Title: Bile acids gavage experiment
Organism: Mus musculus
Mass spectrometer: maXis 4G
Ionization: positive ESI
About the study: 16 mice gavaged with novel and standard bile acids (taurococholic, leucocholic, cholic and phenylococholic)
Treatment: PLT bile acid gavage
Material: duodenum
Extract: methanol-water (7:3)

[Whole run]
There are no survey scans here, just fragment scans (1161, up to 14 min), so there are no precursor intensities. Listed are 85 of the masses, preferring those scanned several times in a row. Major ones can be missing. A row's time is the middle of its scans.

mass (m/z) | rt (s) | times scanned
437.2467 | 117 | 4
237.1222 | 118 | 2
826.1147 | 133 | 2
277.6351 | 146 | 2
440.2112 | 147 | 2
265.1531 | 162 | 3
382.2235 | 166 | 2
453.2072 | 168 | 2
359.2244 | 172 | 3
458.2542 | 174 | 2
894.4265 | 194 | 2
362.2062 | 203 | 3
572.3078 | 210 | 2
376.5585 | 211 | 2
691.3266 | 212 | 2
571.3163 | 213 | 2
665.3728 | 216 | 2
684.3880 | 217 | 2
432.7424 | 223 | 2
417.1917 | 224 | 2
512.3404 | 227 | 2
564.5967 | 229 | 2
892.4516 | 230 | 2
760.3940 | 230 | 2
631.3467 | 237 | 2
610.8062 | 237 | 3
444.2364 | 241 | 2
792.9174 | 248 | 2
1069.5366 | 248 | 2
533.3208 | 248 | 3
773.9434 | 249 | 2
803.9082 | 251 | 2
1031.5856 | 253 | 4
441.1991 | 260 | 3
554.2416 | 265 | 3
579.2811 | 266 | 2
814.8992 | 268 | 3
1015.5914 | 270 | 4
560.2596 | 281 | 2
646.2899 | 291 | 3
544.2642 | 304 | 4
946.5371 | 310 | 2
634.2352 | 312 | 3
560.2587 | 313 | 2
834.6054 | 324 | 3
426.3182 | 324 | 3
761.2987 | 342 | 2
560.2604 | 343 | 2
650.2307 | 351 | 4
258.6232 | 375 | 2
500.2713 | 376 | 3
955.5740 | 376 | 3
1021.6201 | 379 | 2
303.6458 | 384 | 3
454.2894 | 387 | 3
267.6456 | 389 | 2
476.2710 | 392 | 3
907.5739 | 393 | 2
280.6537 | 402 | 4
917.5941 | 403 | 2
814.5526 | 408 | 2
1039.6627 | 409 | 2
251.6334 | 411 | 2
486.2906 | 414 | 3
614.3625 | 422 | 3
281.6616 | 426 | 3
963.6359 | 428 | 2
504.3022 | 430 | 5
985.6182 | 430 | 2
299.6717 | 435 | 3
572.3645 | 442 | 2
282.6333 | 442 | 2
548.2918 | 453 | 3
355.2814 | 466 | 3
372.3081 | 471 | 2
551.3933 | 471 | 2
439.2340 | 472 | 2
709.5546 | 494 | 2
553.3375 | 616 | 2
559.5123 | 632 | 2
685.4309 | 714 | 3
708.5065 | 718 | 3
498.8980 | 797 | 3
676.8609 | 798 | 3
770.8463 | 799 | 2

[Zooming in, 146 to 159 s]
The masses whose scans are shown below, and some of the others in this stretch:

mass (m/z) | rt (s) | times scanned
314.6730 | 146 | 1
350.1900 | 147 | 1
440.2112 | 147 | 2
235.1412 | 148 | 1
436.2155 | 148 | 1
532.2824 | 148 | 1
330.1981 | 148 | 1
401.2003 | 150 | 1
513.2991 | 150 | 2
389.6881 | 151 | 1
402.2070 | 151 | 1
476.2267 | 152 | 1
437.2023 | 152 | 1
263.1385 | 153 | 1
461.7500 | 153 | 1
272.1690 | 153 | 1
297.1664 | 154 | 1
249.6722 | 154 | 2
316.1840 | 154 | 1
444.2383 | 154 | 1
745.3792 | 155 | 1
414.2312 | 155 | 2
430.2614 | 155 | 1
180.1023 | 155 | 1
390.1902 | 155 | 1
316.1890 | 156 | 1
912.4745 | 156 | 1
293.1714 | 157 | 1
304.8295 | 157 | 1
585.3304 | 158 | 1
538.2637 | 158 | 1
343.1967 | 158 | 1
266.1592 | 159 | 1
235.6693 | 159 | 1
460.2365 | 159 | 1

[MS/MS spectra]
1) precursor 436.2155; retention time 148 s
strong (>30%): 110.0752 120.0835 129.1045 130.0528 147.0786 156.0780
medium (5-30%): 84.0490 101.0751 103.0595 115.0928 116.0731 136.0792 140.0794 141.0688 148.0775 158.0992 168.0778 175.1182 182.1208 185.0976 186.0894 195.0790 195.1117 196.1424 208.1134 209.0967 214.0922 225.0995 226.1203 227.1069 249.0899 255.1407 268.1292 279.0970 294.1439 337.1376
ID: Likely formula C20H29N5O6 ([M+H]+, ion C20H30N5O6+). (p = 0.76).
Assigned peaks: m/z 130.0528 C8H6N2+• | m/z 147.0786 C8H9N3+• | m/z 175.1182 C6H15N4O2+ | m/z 209.0967 C15H13O+ | m/z 214.0922 C7H12N5O3+ | m/z 227.1069 C15H15O2+ | m/z 249.0899 C17H13O2+ | m/z 268.1292 C12H18N3O4+ | m/z 279.0970 C13H15N2O5+ | m/z 294.1439 C14H20N3O4+
Structure candidates for C20H29N5O6 [M+H]+, most likely first: CC(NC(=O)C(N)Cc1ccccc1)C(=O)NC(C)C(=O)NC(CCC(N)=O)C(=O)O (in silico), p=0.04 | NC(=O)CCCC(NC(=O)C(N)Cc1ccccc1)C(=O)NC(CCC(N)=O)C(=O)O (in silico), p=0.04 | CC(N)C(=O)NC(C)C(=O)NC(Cc1ccccc1)C(=O)NC(CCC(N)=O)C(=O)O (in silico), p=0.04 | not listed, p=0.88

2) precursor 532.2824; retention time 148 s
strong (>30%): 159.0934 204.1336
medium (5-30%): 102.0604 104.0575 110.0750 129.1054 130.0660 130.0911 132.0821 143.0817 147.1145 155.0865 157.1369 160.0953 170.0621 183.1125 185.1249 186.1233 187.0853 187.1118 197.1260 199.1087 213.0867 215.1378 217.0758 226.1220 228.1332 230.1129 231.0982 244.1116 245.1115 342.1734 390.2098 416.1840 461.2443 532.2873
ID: Ion formula C25H38N7O6+; adduct and structure open. Much of the strong signal is not assigned to this ion.

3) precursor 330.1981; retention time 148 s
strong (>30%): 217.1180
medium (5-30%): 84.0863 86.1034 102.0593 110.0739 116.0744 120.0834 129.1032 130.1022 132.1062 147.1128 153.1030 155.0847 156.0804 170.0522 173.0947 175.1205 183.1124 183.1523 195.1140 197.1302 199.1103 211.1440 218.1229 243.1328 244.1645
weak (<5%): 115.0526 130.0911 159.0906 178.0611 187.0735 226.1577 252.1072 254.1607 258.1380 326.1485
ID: Tentative composition C15H28N3O5+. This scan alone may not settle the call. (p = 0.62).
Assigned peaks: m/z 129.1032 C6H13N2O+ | m/z 147.1128 C6H15N2O2+ | m/z 153.1030 C8H13N2O+ | m/z 155.0847 C12H11+ | m/z 156.0804 C11H10N+ | m/z 173.0947 C10H11N3+• | m/z 178.0611 C8H8N3O2+ | m/z 183.1124 C9H15N2O2+ | m/z 211.1440 C11H19N2O2+ | m/z 217.1180 C9H17N2O4+ | m/z 243.1328 C11H19N2O4+ | m/z 244.1645 C11H22N3O3+
Structure candidates for C15H27N3O5 [M+H]+, most likely first: Ile-Thr-Pro, CCC(C)C(N)C(=O)NC(C(=O)N1CCCC1C(=O)O)C(C)O, p=0.09 | Ile-Pro-Thr, CCC(C)C(N)C(=O)N1CCCC1C(=O)NC(C(=O)O)C(C)O, p=0.09 | Leu-Thr-Pro, CC(C)CC(N)C(=O)NC(C(=O)N1CCCC1C(=O)O)C(C)O, p=0.05 | Leu-Pro-Thr, CC(C)CC(N)C(=O)N1CCCC1C(=O)NC(C(=O)O)C(C)O, p=0.05 | not listed, p=0.72

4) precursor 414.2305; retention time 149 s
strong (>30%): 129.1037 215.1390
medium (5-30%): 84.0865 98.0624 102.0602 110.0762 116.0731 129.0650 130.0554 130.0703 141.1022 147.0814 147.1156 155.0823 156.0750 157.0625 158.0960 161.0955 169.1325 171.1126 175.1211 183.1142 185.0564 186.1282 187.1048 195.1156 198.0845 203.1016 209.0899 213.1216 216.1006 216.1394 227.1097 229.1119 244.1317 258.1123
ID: Likely formula C18H31N5O6 ([M+H]+, ion C18H32N5O6+). This scan alone may not settle the call. (p = 0.72).
Assigned peaks: m/z 129.0650 C5H9N2O2+ | m/z 141.1022 C7H13N2O+ | m/z 147.0814 C10H11O+ | m/z 155.0823 C7H11N2O2+ | m/z 157.0625 C9H7N3+• | m/z 158.0960 C11H12N+ | m/z 161.0955 C11H13O+ | m/z 171.1126 C8H15N2O2+ | m/z 185.0564 C7H9N2O4+ | m/z 186.1282 C13H16N+ | m/z 215.1390 C10H19N2O3+ | m/z 258.1123 C15H16NO3+
Structure candidates for C18H31N5O6 [M+H]+, most likely first: CC(NC(=O)C(N)CCC(N)=O)C(=O)N1CCCC1C(=O)NC(C(=O)O)C(C)C (in silico), p=0.06 | CC(N)C(=O)NC(CCC(N)=O)C(=O)N1CCCC1C(=O)NC(C(=O)O)C(C)C (in silico), p=0.04 | not listed, p=0.90

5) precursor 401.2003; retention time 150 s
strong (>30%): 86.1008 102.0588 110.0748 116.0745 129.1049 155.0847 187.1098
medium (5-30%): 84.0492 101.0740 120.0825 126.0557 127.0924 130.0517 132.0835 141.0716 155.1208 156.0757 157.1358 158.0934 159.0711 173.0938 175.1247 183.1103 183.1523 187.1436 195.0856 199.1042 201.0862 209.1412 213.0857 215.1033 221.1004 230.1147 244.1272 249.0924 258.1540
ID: Low-mass fragments fit 155.0847 C12H11+, 126.0557 C6H8NO2+. No formula scored well. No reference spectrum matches.

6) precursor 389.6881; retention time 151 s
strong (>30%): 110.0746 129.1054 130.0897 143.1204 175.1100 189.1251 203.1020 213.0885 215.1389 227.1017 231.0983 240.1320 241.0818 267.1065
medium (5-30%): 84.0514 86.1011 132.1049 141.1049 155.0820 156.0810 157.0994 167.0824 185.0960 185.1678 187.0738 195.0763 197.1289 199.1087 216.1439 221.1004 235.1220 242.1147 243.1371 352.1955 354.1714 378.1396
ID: Low-mass fragments fit 156.0810 C11H10N+. No formula scored well. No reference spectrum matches.

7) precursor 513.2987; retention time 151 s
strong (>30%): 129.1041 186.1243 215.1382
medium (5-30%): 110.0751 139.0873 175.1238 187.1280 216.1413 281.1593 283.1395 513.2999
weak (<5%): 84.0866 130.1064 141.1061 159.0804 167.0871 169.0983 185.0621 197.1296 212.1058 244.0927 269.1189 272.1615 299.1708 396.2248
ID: Likely formula C23H40N6O7 ([M+H]+, ion C23H41N6O7+). (p = 0.79).
Assigned peaks: m/z 139.0873 C7H11N2O+ | m/z 159.0804 C11H11O+ | m/z 175.1238 C11H15N2+ | m/z 186.1243 C8H16N3O2+ | m/z 197.1296 C10H17N2O2+ | m/z 215.1382 C10H19N2O3+ | m/z 283.1395 C12H19N4O4+ | m/z 299.1708 C13H23N4O4+ | m/z 513.2999 C23H41N6O7+ precursor
Structure candidates for C23H40N6O7 [M+H]+, most likely first: CC(=O)NC(C)C(=O)NCC(=O)NC(CCCCN)C(=O)N1CCCC1C(=O)NC(C(=O)O)C(C)C (in silico), p=0.13 | not listed, p=0.87

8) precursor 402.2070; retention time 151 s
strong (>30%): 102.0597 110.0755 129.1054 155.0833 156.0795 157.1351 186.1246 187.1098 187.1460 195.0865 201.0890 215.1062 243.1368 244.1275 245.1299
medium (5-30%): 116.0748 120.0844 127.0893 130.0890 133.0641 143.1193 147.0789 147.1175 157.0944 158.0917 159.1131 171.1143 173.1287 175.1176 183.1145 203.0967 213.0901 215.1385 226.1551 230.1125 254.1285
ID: Low-mass fragments fit 158.0917 C6H12N3O2+, 147.1175 C11H15+. No formula scored well. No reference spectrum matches.

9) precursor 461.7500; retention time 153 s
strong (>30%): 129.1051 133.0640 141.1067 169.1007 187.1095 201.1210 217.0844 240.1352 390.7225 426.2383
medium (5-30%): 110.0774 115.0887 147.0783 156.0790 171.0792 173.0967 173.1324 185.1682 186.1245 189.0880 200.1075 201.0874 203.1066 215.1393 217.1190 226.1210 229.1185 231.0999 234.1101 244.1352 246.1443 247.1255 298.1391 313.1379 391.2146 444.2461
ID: Low-mass fragments fit 173.1324 C13H17+, 169.1007 C13H13+. No formula scored well. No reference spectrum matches.

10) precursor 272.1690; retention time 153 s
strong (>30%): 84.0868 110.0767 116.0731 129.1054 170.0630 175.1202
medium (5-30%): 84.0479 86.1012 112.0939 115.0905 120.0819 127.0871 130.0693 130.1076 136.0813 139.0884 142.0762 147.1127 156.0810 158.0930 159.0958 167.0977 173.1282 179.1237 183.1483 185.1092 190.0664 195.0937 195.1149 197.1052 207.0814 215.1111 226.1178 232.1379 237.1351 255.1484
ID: Losses from the precursor: H2O + NH3 to 237.1351. Low-mass fragments fit 147.1127 C6H15N2O2+. No formula scored well. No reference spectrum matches.

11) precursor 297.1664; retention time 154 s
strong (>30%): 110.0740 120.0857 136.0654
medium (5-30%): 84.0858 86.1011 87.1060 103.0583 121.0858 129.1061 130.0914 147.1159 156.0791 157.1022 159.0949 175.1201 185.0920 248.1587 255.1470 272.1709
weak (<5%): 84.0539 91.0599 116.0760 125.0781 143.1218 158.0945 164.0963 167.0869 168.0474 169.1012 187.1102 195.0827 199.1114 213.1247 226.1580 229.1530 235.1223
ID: Low-mass fragments fit 147.1159 C11H15+, 121.0858 C5H13O3+. No formula scored well. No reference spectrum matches.

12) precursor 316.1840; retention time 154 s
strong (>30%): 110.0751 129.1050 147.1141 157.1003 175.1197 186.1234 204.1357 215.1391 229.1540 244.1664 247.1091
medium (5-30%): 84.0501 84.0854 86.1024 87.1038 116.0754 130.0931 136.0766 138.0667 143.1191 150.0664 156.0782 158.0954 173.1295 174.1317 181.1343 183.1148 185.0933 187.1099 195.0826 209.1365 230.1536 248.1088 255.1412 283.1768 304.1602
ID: Likely formula C14H25N3O5 ([M+H]+, ion C14H26N3O5+).

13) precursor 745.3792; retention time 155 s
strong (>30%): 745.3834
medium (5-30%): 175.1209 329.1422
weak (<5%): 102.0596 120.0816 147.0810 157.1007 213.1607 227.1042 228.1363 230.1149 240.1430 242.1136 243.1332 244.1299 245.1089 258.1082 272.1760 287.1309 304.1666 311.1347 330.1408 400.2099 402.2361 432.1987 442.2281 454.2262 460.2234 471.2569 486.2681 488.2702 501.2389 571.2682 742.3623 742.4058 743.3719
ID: Low-mass fragments fit 157.1007 C12H13+, 120.0816 C8H10N+. Often a marker: 120.0816 (phenylalanine immonium); isomers are possible. No formula scored well. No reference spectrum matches.

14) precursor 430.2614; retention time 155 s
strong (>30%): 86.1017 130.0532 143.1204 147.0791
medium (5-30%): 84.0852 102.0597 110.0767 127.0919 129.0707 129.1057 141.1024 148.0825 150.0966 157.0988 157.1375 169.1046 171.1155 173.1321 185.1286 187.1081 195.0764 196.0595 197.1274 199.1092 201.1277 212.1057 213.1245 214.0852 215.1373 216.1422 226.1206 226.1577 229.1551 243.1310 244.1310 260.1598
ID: Likely formula C19H35N5O6 ([M+H]+, ion C19H36N5O6+). This scan alone may not settle the call. (p = 0.76).
Assigned peaks: m/z 129.0707 C10H9+ | m/z 130.0532 C8H6N2+• | m/z 141.1024 C7H13N2O+ | m/z 147.0791 C8H9N3+• | m/z 173.1321 C13H17+ | m/z 185.1286 C9H17N2O2+ | m/z 187.1081 C8H15N2O3+ | m/z 195.0764 C9H11N2O3+ | m/z 196.0595 C9H10NO4+ | m/z 201.1277 C14H17O+ | m/z 213.1245 C10H17N2O3+ | m/z 229.1551 C11H21N2O3+ | m/z 243.1310 C6H19N4O6+ | m/z 260.1598 C11H22N3O4+

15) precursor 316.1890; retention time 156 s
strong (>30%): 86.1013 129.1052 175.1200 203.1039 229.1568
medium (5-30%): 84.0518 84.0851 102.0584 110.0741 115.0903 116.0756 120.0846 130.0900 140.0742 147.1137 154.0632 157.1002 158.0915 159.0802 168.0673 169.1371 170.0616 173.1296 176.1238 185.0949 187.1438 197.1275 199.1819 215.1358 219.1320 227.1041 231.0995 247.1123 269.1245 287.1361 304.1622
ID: No formula scored well. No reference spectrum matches.

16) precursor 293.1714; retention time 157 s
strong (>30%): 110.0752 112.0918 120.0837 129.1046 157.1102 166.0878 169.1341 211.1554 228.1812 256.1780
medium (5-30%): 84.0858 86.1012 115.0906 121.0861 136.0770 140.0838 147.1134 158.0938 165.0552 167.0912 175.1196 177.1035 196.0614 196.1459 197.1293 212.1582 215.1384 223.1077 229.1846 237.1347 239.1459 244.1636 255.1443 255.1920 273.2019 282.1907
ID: Low-mass fragments fit 169.1341 C9H17N2O+. No formula scored well. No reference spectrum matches.

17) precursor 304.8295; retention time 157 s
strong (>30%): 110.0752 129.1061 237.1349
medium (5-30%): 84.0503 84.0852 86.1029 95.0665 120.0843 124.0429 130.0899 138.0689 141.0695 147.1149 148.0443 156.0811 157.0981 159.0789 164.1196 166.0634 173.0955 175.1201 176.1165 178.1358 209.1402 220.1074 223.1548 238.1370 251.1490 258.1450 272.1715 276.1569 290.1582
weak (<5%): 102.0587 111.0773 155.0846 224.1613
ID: No formula scored well. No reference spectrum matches.

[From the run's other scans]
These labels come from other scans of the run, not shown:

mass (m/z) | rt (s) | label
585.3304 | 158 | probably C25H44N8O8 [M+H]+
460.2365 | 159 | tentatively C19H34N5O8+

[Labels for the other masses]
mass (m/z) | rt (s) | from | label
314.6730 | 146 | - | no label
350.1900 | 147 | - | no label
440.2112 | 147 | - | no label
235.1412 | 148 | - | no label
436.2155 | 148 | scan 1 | probably C20H29N5O6 [M+H]+
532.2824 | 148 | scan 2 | probably C25H38N7O6+ (the spectrum may be mixed)
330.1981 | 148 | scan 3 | tentatively C15H28N3O5+
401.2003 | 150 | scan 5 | no label
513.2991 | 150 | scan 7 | probably C23H40N6O7 [M+H]+
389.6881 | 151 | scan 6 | no label
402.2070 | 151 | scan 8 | no label
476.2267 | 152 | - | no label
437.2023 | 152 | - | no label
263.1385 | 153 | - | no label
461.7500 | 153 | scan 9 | no label
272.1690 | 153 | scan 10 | no label
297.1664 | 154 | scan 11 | no label
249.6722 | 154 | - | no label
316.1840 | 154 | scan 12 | probably C14H25N3O5 [M+H]+
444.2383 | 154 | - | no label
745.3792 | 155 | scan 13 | no label
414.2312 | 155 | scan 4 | probably C18H31N5O6 [M+H]+
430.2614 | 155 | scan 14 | probably C19H35N5O6 [M+H]+
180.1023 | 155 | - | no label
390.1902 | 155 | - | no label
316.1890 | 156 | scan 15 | no label
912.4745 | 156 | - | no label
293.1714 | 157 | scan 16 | no label
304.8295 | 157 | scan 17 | no label
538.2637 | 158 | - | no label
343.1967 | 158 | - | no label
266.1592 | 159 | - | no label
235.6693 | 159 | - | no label